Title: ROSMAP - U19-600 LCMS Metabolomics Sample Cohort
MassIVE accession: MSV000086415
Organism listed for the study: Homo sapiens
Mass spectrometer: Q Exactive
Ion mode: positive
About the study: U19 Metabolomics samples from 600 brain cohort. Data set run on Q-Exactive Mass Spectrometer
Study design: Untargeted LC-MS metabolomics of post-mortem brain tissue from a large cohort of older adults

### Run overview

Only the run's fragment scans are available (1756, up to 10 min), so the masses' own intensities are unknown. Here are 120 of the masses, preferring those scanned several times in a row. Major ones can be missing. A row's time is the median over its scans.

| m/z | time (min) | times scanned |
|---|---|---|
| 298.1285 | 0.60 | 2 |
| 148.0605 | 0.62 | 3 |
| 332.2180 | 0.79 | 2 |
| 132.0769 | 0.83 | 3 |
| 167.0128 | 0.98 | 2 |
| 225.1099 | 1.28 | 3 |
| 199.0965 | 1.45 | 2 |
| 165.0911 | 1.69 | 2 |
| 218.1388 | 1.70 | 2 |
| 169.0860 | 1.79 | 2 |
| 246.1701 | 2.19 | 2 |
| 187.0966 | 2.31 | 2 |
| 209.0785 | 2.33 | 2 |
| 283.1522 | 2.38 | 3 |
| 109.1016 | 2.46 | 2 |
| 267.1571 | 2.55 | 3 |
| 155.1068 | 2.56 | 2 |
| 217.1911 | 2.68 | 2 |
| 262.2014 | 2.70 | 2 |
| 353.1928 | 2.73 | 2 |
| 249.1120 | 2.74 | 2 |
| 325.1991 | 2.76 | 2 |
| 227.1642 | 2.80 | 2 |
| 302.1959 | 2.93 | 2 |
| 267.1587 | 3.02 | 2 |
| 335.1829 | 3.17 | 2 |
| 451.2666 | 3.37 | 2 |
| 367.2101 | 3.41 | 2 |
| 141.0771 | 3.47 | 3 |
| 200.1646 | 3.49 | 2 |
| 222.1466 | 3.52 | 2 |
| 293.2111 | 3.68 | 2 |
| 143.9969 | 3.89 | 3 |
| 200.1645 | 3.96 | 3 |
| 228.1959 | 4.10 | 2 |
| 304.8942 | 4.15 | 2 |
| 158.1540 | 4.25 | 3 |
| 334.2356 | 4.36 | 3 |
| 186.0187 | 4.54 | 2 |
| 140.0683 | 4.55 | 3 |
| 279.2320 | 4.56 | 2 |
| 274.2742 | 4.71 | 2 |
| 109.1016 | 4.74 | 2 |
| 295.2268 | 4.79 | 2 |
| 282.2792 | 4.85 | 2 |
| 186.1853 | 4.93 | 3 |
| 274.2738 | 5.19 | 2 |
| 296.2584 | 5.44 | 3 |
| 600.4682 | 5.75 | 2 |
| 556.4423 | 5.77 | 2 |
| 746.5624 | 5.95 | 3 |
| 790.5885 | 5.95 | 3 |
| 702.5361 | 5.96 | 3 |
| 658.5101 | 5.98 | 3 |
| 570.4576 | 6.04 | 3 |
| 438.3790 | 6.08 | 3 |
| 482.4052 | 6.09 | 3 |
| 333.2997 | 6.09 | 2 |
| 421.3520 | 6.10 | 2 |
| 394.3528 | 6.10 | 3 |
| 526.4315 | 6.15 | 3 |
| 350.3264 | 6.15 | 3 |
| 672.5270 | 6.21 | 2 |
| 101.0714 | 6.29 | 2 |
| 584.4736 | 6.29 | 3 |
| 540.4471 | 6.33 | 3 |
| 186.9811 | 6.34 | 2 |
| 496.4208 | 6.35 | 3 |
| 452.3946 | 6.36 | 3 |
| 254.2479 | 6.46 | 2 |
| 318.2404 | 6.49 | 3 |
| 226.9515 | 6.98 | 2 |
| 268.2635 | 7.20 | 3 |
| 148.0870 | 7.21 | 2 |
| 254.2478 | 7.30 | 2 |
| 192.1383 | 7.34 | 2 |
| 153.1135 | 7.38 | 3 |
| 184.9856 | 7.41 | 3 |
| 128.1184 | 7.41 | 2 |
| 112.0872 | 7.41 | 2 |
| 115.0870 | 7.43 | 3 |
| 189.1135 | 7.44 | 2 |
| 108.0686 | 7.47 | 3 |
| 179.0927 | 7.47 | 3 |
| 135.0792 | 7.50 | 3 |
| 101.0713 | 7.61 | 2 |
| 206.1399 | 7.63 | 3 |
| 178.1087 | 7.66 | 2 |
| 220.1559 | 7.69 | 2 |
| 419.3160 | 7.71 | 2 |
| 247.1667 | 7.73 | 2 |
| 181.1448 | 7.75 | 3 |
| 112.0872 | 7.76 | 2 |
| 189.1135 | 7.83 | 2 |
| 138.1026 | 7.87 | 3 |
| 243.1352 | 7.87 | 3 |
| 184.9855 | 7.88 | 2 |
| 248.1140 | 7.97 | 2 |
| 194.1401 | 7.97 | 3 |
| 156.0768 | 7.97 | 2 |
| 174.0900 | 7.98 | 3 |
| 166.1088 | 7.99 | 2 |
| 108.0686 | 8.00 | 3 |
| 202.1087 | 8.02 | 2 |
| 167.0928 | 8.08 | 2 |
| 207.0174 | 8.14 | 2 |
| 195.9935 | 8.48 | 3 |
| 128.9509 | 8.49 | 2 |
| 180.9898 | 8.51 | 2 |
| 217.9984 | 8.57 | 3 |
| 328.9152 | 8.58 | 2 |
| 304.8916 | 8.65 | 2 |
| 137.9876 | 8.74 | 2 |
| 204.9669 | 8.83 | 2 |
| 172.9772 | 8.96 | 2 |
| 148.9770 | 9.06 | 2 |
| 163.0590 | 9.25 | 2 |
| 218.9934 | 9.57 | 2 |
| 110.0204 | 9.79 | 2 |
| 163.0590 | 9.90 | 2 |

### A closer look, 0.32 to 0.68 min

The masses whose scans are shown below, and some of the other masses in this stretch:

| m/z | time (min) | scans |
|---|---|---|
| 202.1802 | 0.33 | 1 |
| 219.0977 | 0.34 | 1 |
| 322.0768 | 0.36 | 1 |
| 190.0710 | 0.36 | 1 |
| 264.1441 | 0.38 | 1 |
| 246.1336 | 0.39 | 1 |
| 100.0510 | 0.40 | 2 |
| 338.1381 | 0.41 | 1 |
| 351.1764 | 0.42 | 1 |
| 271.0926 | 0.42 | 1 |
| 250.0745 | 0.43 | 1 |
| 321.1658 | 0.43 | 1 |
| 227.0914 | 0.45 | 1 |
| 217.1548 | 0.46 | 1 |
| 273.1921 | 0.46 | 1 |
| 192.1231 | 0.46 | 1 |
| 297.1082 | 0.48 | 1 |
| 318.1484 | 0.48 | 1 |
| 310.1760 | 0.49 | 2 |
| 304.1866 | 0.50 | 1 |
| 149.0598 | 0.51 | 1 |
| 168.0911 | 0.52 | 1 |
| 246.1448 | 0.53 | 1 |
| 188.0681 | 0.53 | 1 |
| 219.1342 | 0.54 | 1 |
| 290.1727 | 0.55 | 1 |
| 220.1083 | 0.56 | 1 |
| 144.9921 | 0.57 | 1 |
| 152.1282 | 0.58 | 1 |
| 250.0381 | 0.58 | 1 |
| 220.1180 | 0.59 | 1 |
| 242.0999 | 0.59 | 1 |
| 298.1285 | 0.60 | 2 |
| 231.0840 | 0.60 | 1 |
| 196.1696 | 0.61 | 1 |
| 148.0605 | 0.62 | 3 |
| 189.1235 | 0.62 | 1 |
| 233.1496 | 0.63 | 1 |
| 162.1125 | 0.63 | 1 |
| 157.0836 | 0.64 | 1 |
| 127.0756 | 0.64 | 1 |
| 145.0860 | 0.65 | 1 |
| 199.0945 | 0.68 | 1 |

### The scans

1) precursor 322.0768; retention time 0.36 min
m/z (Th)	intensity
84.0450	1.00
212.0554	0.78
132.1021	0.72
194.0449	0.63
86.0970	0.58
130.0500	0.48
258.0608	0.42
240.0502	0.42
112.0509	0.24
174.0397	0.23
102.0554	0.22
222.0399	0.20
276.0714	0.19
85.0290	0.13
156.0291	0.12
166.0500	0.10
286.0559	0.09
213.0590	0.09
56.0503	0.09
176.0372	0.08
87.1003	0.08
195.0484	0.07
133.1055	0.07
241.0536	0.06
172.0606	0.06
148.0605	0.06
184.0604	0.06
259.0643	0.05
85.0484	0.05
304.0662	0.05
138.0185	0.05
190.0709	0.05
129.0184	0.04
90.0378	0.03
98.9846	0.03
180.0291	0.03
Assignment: C11H16NO10+; most likely C11H15NO10 as [M+H]+. No structure assigned. Confidence 1.00. Class: Carboxylic acids and derivatives.
Ranked candidates for C11H15NO10 [M+H]+: O=C(O)CCC(NC(=O)CC(O)(CC(=O)O)C(=O)O)C(=O)O: 41% | O=C(O)CCC(NC(=O)C(O)(CC(=O)O)CC(=O)O)C(=O)O: 8% | not listed: 51%
Assigned peaks: m/z 56.0503 C3H6N+ | m/z 84.0450 C4H6NO+ | m/z 85.0290 C4H5O2+ | m/z 86.0970 C5H12N+ | m/z 102.0554 C4H8NO2+ | m/z 130.0500 C5H8NO3+ | m/z 138.0185 C6H4NO3+ | m/z 148.0605 C5H10NO4+ | m/z 156.0291 C6H6NO4+ | m/z 166.0500 C8H8NO3+ | m/z 172.0606 C7H10NO4+ | m/z 174.0397 C6H8NO5+ | m/z 184.0604 C8H10NO4+ | m/z 190.0709 C7H12NO5+ | m/z 194.0449 C9H8NO4+ | m/z 212.0554 C9H10NO5+ | m/z 222.0399 C10H8NO5+ | m/z 240.0502 C10H10NO6+ | m/z 258.0608 C10H12NO7+ | m/z 276.0714 C10H14NO8+ | m/z 286.0559 C11H12NO8+

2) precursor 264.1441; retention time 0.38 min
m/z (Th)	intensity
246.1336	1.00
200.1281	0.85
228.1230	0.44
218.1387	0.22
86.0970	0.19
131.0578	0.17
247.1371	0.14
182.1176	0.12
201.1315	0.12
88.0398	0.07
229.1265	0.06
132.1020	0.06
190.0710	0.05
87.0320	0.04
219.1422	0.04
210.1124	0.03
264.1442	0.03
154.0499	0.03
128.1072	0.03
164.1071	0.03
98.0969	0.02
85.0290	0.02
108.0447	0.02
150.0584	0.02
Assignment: C11H22NO6+; most likely C11H21NO6 as [M+H]+. No structure assigned. Confidence 0.98. Class: Carboxylic acids and derivatives.
Ranked candidates for C11H21NO6 [M+H]+: CC(C)CC(NCC(=O)C(O)C(O)CO)C(=O)O: 19% | CC(C)CC(NCC1(O)OCC(O)C1O)C(=O)O (in silico): 11% | CCC(C)C(NCC(=O)C(O)C(O)CO)C(=O)O: 4% | not listed: 66%
Assigned peaks: m/z 86.0970 C5H12N+ | m/z 88.0398 C3H6NO2+ | m/z 132.1020 C6H14NO2+ | m/z 182.1176 C10H16NO2+ | m/z 190.0710 C7H12NO5+ | m/z 200.1281 C10H18NO3+ | m/z 218.1387 C10H20NO4+ | m/z 228.1230 C11H18NO4+ | m/z 246.1336 C11H20NO5+ | m/z 264.1442 C11H22NO6+ (precursor)

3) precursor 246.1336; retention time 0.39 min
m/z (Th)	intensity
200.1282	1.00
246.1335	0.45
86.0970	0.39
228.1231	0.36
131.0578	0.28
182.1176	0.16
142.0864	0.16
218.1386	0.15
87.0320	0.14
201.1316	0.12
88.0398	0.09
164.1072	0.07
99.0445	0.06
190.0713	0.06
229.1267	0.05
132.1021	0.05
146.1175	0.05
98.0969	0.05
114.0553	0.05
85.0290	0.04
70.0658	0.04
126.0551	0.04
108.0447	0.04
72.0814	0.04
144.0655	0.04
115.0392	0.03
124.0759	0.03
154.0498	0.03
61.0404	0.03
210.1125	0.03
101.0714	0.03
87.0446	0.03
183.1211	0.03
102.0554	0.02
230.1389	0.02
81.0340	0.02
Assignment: Appears at about the same time as scan 2, and together they fit one molecule, C11H21NO6, as [M+H]+ there and [M+H-H2O]+ here. So this ion is probably C11H20NO5+.
Assigned peaks: m/z 70.0658 C4H8N+ | m/z 85.0290 C4H5O2+ | m/z 86.0970 C5H12N+ | m/z 88.0398 C3H6NO2+ | m/z 98.0969 C6H12N+ | m/z 99.0445 C5H7O2+ | m/z 114.0553 C5H8NO2+ | m/z 126.0551 C6H8NO2+ | m/z 132.1021 C6H14NO2+ | m/z 142.0864 C7H12NO2+ | m/z 146.1175 C7H16NO2+ | m/z 164.1072 C10H14NO+ | m/z 182.1176 C10H16NO2+ | m/z 190.0713 C7H12NO5+ | m/z 200.1282 C10H18NO3+ | m/z 218.1386 C10H20NO4+ | m/z 228.1231 C11H18NO4+ | m/z 246.1335 C11H20NO5+ (precursor)

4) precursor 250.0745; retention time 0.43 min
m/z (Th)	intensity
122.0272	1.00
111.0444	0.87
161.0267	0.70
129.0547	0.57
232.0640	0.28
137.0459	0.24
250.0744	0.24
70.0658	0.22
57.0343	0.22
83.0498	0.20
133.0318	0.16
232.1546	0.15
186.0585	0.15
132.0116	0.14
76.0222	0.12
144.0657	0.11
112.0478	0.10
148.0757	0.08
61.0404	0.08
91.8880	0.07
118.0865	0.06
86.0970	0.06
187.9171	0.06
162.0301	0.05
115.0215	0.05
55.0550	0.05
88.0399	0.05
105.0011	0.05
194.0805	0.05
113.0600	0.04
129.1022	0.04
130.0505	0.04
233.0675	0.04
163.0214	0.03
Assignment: C9H16NO5S+; most likely C9H15NO5S as [M+H]+. No structure assigned. Confidence 0.95. Class: Carboxylic acids and derivatives.
Ranked candidates for C9H15NO5S [M+H]+: CCC(=O)CC(SCC(N)C(=O)O)C(=O)O (in silico): 12% | not listed: 88%
Assigned peaks: m/z 55.0550 C4H7+ | m/z 57.0343 C3H5O+ | m/z 70.0658 C4H8N+ | m/z 76.0222 C2H6NS+ | m/z 83.0498 C5H7O+ | m/z 86.0970 C5H12N+ | m/z 88.0399 C3H6NO2+ | m/z 105.0011 C3H5O2S+ | m/z 111.0444 C6H7O2+ | m/z 113.0600 C6H9O2+ | m/z 115.0215 C5H7OS+ | m/z 118.0865 C5H12NO2+ | m/z 122.0272 C3H8NO2S+ | m/z 129.0547 C6H9O3+ | m/z 130.0505 C5H8NO3+ | m/z 132.0116 C4H6NO2S+ | m/z 133.0318 C5H9O2S+ | m/z 144.0657 C6H10NO3+ | m/z 148.0757 C9H10NO+ | m/z 161.0267 C6H9O3S+ | m/z 186.0585 C8H12NO2S+ | m/z 232.0640 C9H14NO4S+ | m/z 250.0744 C9H16NO5S+ (precursor)

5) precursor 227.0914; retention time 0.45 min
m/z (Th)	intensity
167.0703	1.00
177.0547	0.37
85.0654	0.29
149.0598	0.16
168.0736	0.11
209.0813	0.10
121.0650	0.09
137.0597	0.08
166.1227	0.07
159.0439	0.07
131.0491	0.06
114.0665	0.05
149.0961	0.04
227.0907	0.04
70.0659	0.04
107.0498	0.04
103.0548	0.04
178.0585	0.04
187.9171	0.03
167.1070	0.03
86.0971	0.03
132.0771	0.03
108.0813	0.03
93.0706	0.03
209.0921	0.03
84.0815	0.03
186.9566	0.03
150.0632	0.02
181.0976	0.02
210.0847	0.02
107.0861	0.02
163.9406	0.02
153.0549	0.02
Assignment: C11H15O5+; most likely C11H14O5 as [M+H]+. No structure assigned. Confidence 0.94.
Assigned peaks: m/z 85.0654 C5H9O+ | m/z 121.0650 C8H9O+ | m/z 131.0491 C9H7O+ | m/z 137.0597 C8H9O2+ | m/z 149.0598 C9H9O2+ | m/z 149.0961 C10H13O+ | m/z 159.0439 C10H7O2+ | m/z 167.0703 C9H11O3+ | m/z 177.0547 C10H9O3+ | m/z 209.0813 C11H13O4+ | m/z 227.0907 C11H15O5+ (precursor)

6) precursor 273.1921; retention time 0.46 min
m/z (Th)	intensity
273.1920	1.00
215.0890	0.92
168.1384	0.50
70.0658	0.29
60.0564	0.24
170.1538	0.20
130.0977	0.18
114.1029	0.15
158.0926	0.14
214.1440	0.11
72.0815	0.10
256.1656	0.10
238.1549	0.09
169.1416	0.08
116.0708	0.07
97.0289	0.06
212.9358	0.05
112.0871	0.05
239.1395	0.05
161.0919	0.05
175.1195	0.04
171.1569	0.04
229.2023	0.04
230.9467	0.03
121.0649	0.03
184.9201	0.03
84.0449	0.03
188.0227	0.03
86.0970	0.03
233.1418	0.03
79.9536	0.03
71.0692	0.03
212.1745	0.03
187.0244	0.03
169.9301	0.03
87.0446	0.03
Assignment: C12H25N4O3+; most likely C12H24N4O3 as [M+H]+. No structure assigned. Confidence 0.92. Class: Carboxylic acids and derivatives.
Assigned peaks: m/z 70.0658 C4H8N+ | m/z 72.0815 C4H10N+ | m/z 97.0289 C5H5O2+ | m/z 112.0871 C5H10N3+ | m/z 114.1029 C5H12N3+ | m/z 116.0708 C5H10NO2+ | m/z 130.0977 C5H12N3O+ | m/z 158.0926 C6H12N3O2+ | m/z 161.0919 C6H13N2O3+ | m/z 168.1384 C10H18NO+ | m/z 170.1538 C10H20NO+ | m/z 175.1195 C6H15N4O2+ | m/z 214.1440 C11H20NO3+ | m/z 229.2023 C11H25N4O+ | m/z 238.1549 C12H20N3O2+ | m/z 256.1656 C12H22N3O3+ | m/z 273.1920 C12H25N4O3+ (precursor)

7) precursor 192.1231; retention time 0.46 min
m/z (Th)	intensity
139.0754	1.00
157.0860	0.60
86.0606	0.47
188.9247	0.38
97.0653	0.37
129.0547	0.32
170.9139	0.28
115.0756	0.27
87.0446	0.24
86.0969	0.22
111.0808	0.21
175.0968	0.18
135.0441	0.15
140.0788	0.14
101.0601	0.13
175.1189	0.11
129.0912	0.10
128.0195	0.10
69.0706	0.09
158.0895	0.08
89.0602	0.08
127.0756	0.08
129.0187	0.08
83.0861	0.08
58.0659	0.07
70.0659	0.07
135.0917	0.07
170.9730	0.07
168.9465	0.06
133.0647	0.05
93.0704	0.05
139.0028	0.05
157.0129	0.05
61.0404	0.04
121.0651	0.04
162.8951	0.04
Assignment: Ion formula C8H18NO4+; adduct and structure open. Confidence 1.00.
Assigned peaks: m/z 69.0706 C5H9+ | m/z 83.0861 C6H11+ | m/z 87.0446 C4H7O2+ | m/z 89.0602 C4H9O2+ | m/z 93.0704 C7H9+ | m/z 97.0653 C6H9O+ | m/z 101.0601 C5H9O2+ | m/z 111.0808 C7H11O+ | m/z 115.0756 C6H11O2+ | m/z 121.0651 C8H9O+ | m/z 127.0756 C7H11O2+ | m/z 129.0547 C6H9O3+ | m/z 129.0912 C7H13O2+ | m/z 139.0754 C8H11O2+ | m/z 157.0860 C8H13O3+ | m/z 175.0968 C8H15O4+

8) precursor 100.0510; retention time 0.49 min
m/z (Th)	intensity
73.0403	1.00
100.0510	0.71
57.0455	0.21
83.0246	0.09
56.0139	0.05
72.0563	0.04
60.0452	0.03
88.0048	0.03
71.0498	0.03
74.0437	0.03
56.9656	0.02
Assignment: C3H6N3O+; most likely C3H5N3O as [M+H]+. No structure assigned. Confidence 0.97.
Ranked candidates for C3H5N3O [M+H]+: cyanomethylurea, N#CCNC(N)=O: 16% | 5-amino-1H-imidazol-4-ol, Nc1[nH]cnc1O: 7% | N=C1OC(=N)C1N (in silico): 6% | 4-amino-1,3-dihydroimidazol-2-one, Nc1c[nH]c(=O)[nH]1: 5% | 2,5-dihydro-1H-1,3,5-triazin-6-one, O=C1NC=NCN1: 5% | not listed: 61%
Assigned peaks: m/z 56.0139 C2H2NO+ | m/z 57.0455 C2H5N2+ | m/z 73.0403 C2H5N2O+ | m/z 83.0246 C3H3N2O+ | m/z 100.0510 C3H6N3O+ (precursor)

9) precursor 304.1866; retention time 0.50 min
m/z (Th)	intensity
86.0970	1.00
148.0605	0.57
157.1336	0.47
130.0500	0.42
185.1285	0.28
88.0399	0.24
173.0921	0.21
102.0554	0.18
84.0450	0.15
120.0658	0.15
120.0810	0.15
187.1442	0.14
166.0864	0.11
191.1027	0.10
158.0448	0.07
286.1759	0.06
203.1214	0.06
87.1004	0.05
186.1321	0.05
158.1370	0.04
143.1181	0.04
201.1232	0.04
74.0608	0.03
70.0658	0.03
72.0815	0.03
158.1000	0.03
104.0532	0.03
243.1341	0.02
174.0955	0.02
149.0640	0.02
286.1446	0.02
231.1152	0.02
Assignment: C13H26N3O5+; most likely C13H25N3O5 as [M+H]+. No structure assigned. Confidence 1.00.
Assigned peaks: m/z 84.0450 C4H6NO+ | m/z 86.0970 C5H12N+ | m/z 88.0399 C3H6NO2+ | m/z 102.0554 C4H8NO2+ | m/z 120.0658 C4H10NO3+ | m/z 120.0810 C8H10N+ | m/z 130.0500 C5H8NO3+ | m/z 148.0605 C5H10NO4+ | m/z 157.1336 C8H17N2O+ | m/z 158.0448 C6H8NO4+ | m/z 166.0864 C9H12NO2+ | m/z 173.0921 C7H13N2O3+ | m/z 185.1285 C9H17N2O2+ | m/z 187.1442 C9H19N2O2+ | m/z 191.1027 C7H15N2O4+

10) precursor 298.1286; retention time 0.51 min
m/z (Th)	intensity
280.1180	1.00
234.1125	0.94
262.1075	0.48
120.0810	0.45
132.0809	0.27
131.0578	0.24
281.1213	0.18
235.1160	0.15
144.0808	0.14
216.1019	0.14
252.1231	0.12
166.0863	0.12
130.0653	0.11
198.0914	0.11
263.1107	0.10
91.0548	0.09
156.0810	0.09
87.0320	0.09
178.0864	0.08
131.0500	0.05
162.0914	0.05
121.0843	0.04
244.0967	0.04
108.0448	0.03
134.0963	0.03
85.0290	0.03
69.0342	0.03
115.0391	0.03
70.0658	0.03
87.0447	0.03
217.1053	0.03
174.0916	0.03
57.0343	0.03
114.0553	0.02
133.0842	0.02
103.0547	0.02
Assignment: C14H20NO6+; most likely C14H19NO6 as [M+H]+. No structure assigned. Confidence 0.98. Class: Carboxylic acids and derivatives.
Ranked candidates for C14H19NO6 [M+H]+: O=C(O)C(Cc1ccccc1)NCC1(O)OCC(O)C1O: 24% | O=C(O)C(Cc1ccccc1)NCC(=O)C(O)C(O)CO: 19% | not listed: 57%
Assigned peaks: m/z 91.0548 C7H7+ | m/z 120.0810 C8H10N+ | m/z 130.0653 C9H8N+ | m/z 131.0500 C9H7O+ | m/z 132.0809 C9H10N+ | m/z 144.0808 C10H10N+ | m/z 156.0810 C11H10N+ | m/z 162.0914 C10H12NO+ | m/z 166.0863 C9H12NO2+ | m/z 178.0864 C10H12NO2+ | m/z 198.0914 C13H12NO+ | m/z 216.1019 C13H14NO2+ | m/z 234.1125 C13H16NO3+ | m/z 244.0967 C14H14NO3+ | m/z 252.1231 C13H18NO4+ | m/z 262.1075 C14H16NO4+ | m/z 280.1180 C14H18NO5+

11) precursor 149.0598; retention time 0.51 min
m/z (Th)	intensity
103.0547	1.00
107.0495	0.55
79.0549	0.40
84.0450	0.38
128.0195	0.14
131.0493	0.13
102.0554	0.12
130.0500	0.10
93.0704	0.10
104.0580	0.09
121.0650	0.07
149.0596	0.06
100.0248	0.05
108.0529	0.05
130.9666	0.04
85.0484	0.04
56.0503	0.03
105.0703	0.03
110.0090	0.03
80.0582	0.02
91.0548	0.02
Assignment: C9H9O2+; most likely C9H8O2 as [M+H]+. No structure assigned. Confidence 0.99.
Assigned peaks: m/z 79.0549 C6H7+ | m/z 93.0704 C7H9+ | m/z 103.0547 C8H7+ | m/z 107.0495 C7H7O+ | m/z 121.0650 C8H9O+ | m/z 131.0493 C9H7O+ | m/z 149.0596 C9H9O2+ (precursor)

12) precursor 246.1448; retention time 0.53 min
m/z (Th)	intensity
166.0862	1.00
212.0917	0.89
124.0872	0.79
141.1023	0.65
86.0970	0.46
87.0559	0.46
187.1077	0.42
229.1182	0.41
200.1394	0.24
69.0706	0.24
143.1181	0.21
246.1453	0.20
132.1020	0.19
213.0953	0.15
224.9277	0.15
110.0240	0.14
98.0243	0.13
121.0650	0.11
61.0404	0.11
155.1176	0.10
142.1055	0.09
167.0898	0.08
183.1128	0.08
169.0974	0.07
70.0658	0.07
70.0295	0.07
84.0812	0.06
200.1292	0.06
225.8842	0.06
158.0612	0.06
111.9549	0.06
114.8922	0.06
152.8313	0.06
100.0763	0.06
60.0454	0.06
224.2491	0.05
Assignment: C10H20N3O4+; most likely C10H19N3O4 as [M+H]+. No structure assigned. Confidence 0.99. Class: Carboxylic acids and derivatives.
Assigned peaks: m/z 60.0454 C2H6NO+ | m/z 69.0706 C5H9+ | m/z 70.0295 C3H4NO+ | m/z 70.0658 C4H8N+ | m/z 84.0812 C5H10N+ | m/z 86.0970 C5H12N+ | m/z 87.0559 C3H7N2O+ | m/z 98.0243 C4H4NO2+ | m/z 100.0763 C5H10NO+ | m/z 110.0240 C5H4NO2+ | m/z 121.0650 C8H9O+ | m/z 124.0872 C6H10N3+ | m/z 132.1020 C6H14NO2+ | m/z 141.1023 C7H13N2O+ | m/z 143.1181 C7H15N2O+ | m/z 155.1176 C8H15N2O+ | m/z 166.0862 C9H12NO2+ | m/z 169.0974 C8H13N2O2+ | m/z 183.1128 C9H15N2O2+ | m/z 187.1077 C8H15N2O3+ | m/z 200.1394 C9H18N3O2+ | m/z 229.1182 C10H17N2O4+ | m/z 246.1453 C10H20N3O4+ (precursor)

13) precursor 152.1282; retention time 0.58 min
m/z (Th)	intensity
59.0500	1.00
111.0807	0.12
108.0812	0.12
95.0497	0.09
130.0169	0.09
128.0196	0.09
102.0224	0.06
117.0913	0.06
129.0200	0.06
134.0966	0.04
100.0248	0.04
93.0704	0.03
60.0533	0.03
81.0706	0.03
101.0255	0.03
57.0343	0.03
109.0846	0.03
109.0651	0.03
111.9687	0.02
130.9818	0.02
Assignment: C6H18NO3+; most likely C6H14O3 as [M+NH4]+. No structure assigned. Confidence 0.95. Class: Organooxygen compounds.
Ranked candidates for C6H14O3 [M+NH4]+: poly(propylene glycol) macromolecule, CC(O)COC(C)CO: 11% | 1,1'-oxydi-2-propanol, CC(O)COCC(C)O: 7% | not listed: 82%
Assigned peaks: m/z 59.0500 C3H7O+ | m/z 117.0913 C6H13O2+

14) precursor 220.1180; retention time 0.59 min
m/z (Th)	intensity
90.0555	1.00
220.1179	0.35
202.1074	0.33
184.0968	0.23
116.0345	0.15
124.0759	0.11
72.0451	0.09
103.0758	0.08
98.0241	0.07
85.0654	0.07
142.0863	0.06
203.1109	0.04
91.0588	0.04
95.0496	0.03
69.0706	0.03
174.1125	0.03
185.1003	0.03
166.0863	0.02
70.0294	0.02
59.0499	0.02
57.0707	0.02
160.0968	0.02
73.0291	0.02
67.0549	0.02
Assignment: [M+H]+, C9H17NO5, CC(C)(CO)C(O)C(=O)NCCC(=O)O, pantothenic acid [level 2] No standard was run, so an isomer is possible. Compound class: Organooxygen compounds.
Assigned peaks: m/z 57.0707 C4H9+ | m/z 59.0499 C3H7O+ | m/z 67.0549 C5H7+ | m/z 69.0706 C5H9+ | m/z 70.0294 C3H4NO+ | m/z 72.0451 C3H6NO+ | m/z 73.0291 C3H5O2+ | m/z 85.0654 C5H9O+ | m/z 90.0555 C3H8NO2+ | m/z 95.0496 C6H7O+ | m/z 98.0241 C4H4NO2+ | m/z 103.0758 C5H11O2+ | m/z 116.0345 C4H6NO3+ | m/z 124.0759 C7H10NO+ | m/z 142.0863 C7H12NO2+ | m/z 160.0968 C7H14NO3+ | m/z 166.0863 C9H12NO2+ | m/z 174.1125 C8H16NO3+ | m/z 184.0968 C9H14NO3+ | m/z 202.1074 C9H16NO4+ | m/z 220.1179 C9H18NO5+ (precursor)

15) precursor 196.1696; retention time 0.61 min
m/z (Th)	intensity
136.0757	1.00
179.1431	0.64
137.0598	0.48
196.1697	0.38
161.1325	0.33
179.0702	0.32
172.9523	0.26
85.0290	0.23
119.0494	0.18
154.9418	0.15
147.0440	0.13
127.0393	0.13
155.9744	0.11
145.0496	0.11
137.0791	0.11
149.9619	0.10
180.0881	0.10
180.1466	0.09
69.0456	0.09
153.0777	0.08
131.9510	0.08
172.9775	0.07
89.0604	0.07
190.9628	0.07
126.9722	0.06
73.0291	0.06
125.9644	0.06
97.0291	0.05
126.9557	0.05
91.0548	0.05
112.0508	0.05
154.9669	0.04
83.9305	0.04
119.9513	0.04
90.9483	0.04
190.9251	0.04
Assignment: Precursor loses NH3 to 179.1431, H2O + NH3 to 161.1325.

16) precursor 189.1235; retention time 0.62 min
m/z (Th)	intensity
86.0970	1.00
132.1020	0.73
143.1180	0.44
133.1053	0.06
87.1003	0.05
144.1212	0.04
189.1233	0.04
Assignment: C8H17N2O3+; most likely C8H16N2O3 as [M+H]+. No structure assigned. Confidence 0.97. Class: Carboxylic acids and derivatives.
Ranked candidates for C8H16N2O3 [M+H]+: Gly-Ile, CCC(C)C(NC(=O)CN)C(=O)O: 15% | Gly-Leu, CC(C)CC(NC(=O)CN)C(=O)O: 12% | not listed: 73%
Assigned peaks: m/z 86.0970 C5H12N+ | m/z 132.1020 C6H14NO2+ | m/z 143.1180 C7H15N2O+ | m/z 189.1233 C8H17N2O3+ (precursor)

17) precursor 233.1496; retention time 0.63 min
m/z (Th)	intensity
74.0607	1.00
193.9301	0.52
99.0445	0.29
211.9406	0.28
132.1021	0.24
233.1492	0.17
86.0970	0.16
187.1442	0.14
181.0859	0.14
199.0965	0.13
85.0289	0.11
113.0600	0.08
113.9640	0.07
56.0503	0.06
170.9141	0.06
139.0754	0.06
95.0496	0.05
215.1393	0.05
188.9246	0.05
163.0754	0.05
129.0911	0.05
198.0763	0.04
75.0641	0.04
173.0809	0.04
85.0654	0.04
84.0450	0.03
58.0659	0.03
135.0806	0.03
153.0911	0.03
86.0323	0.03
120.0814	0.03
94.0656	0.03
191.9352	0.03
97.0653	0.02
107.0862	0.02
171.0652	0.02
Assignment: C10H21N2O4+; most likely C10H20N2O4 as [M+H]+. No structure assigned. Confidence 0.98. Class: Carboxylic acids and derivatives.
Ranked candidates for C10H20N2O4 [M+H]+: Threonylleucine, CC(C)CC(NC(=O)C(N)C(C)O)C(=O)O: 18% | Thr-Ile, CCC(C)C(NC(=O)C(N)C(C)O)C(=O)O: 5% | not listed: 77%
Assigned peaks: m/z 56.0503 C3H6N+ | m/z 74.0607 C3H8NO+ | m/z 85.0289 C4H5O2+ | m/z 86.0970 C5H12N+ | m/z 95.0496 C6H7O+ | m/z 99.0445 C5H7O2+ | m/z 113.0600 C6H9O2+ | m/z 129.0911 C7H13O2+ | m/z 132.1021 C6H14NO2+ | m/z 139.0754 C8H11O2+ | m/z 187.1442 C9H19N2O2+ | m/z 215.1393 C10H19N2O3+ | m/z 233.1492 C10H21N2O4+ (precursor)

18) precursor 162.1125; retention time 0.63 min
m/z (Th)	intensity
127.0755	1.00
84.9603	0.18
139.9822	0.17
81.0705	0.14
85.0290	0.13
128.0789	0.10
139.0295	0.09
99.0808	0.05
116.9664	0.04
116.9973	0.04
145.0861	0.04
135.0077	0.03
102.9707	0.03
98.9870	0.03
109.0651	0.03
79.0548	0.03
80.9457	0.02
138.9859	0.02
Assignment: C7H16NO3+; most likely C7H12O3 as [M+NH4]+. No structure assigned. Confidence 0.99.
Assigned peaks: m/z 81.0705 C6H9+ | m/z 85.0290 C4H5O2+ | m/z 99.0808 C6H11O+ | m/z 127.0755 C7H11O2+

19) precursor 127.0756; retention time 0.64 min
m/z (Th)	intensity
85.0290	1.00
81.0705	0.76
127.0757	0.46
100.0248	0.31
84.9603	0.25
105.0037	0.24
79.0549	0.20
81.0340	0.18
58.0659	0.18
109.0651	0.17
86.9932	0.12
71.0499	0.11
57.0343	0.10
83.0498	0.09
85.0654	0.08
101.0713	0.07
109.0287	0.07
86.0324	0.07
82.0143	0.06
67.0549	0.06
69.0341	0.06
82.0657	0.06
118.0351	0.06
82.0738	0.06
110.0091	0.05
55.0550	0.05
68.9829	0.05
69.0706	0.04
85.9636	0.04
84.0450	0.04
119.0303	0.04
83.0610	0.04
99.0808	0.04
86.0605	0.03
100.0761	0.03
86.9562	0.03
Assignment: Elutes with scan 18, and the two masses fit one molecule, C7H12O3, as [M+NH4]+ there and [M+H-H2O]+ here. The ion is then C7H11O2+.
Assigned peaks: m/z 55.0550 C4H7+ | m/z 57.0343 C3H5O+ | m/z 67.0549 C5H7+ | m/z 69.0341 C4H5O+ | m/z 69.0706 C5H9+ | m/z 71.0499 C4H7O+ | m/z 79.0549 C6H7+ | m/z 81.0340 C5H5O+ | m/z 81.0705 C6H9+ | m/z 83.0498 C5H7O+ | m/z 85.0290 C4H5O2+ | m/z 85.0654 C5H9O+ | m/z 109.0651 C7H9O+ | m/z 127.0757 C7H11O2+ (precursor)

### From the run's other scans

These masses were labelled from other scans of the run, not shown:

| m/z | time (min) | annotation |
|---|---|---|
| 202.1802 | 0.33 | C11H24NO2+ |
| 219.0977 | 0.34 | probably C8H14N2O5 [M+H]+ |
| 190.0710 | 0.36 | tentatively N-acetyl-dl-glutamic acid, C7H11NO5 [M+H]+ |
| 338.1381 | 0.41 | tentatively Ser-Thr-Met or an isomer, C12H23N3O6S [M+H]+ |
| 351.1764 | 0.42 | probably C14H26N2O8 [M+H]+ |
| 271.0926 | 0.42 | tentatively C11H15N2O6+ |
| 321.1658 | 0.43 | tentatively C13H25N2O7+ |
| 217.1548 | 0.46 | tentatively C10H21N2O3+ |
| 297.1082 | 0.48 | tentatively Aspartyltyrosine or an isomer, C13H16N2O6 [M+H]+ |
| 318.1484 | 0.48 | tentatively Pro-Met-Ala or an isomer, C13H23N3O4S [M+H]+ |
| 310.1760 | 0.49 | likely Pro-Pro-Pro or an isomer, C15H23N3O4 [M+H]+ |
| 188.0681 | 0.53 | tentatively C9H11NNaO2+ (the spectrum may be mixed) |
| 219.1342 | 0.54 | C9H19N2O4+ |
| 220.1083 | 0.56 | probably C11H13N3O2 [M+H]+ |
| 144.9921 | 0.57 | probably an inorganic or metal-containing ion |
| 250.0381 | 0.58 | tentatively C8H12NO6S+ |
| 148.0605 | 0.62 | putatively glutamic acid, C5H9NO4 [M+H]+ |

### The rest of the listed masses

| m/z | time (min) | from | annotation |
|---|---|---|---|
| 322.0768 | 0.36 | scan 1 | probably C11H15NO10 [M+H]+ |
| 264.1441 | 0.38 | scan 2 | probably C11H21NO6 [M+H]+ |
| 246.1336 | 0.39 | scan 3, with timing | probably [M+H-H2O]+ of the molecule that gives 264.1441 (C11H21NO6) |
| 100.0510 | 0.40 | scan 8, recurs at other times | probably C3H5N3O [M+H]+ (perhaps background, or a peak's tail) |
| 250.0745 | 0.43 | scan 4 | probably C9H15NO5S [M+H]+ |
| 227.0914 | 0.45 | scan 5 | probably C11H14O5 [M+H]+ |
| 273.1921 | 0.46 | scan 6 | probably C12H24N4O3 [M+H]+ |
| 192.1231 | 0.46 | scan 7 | C8H18NO4+ |
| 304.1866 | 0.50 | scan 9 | probably C13H25N3O5 [M+H]+ |
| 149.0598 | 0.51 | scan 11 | probably C9H8O2 [M+H]+ |
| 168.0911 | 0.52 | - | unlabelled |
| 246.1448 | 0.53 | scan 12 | probably C10H19N3O4 [M+H]+ |
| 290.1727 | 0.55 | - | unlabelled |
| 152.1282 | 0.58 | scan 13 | probably C6H14O3 [M+NH4]+ |
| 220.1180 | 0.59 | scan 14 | putatively pantothenic acid, C9H17NO5 [M+H]+ |
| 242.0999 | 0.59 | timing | probably [M+Na]+ of the molecule that gives 220.1180 (putatively pantothenic acid) |
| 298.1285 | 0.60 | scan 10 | probably C14H19NO6 [M+H]+ |
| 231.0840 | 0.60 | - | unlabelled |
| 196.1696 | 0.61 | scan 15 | unlabelled |
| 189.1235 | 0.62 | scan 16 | probably C8H16N2O3 [M+H]+ |
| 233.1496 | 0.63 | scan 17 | probably C10H20N2O4 [M+H]+ |
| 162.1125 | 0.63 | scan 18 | probably C7H12O3 [M+NH4]+ |
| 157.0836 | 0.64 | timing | probably [M+Na]+ of the molecule that gives 152.1282 (C6H14O3) |
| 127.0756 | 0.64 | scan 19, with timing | probably [M+H-H2O]+ of the molecule that gives 162.1125 (C7H12O3) |
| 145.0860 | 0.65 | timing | probably [M+H]+ of the molecule that gives 162.1125 (C7H12O3) |
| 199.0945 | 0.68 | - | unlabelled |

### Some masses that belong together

- At 0.38 min, 2 masses probably come from one molecule, C11H21NO6: 264.1441 [M+H]+ and 246.1336 [M+H-H2O]+.
- At 0.58 min, 2 masses probably come from one molecule, C6H14O3: 152.1282 [M+NH4]+ and 157.0836 [M+Na]+.
- At 0.59 min, 2 masses probably come from one molecule, putatively pantothenic acid (C9H17NO5): 220.1180 [M+H]+ and 242.0999 [M+Na]+.
- At 0.63 min, 3 masses probably come from one molecule, C7H12O3: 162.1125 [M+NH4]+, 145.0860 [M+H]+ and 127.0756 [M+H-H2O]+.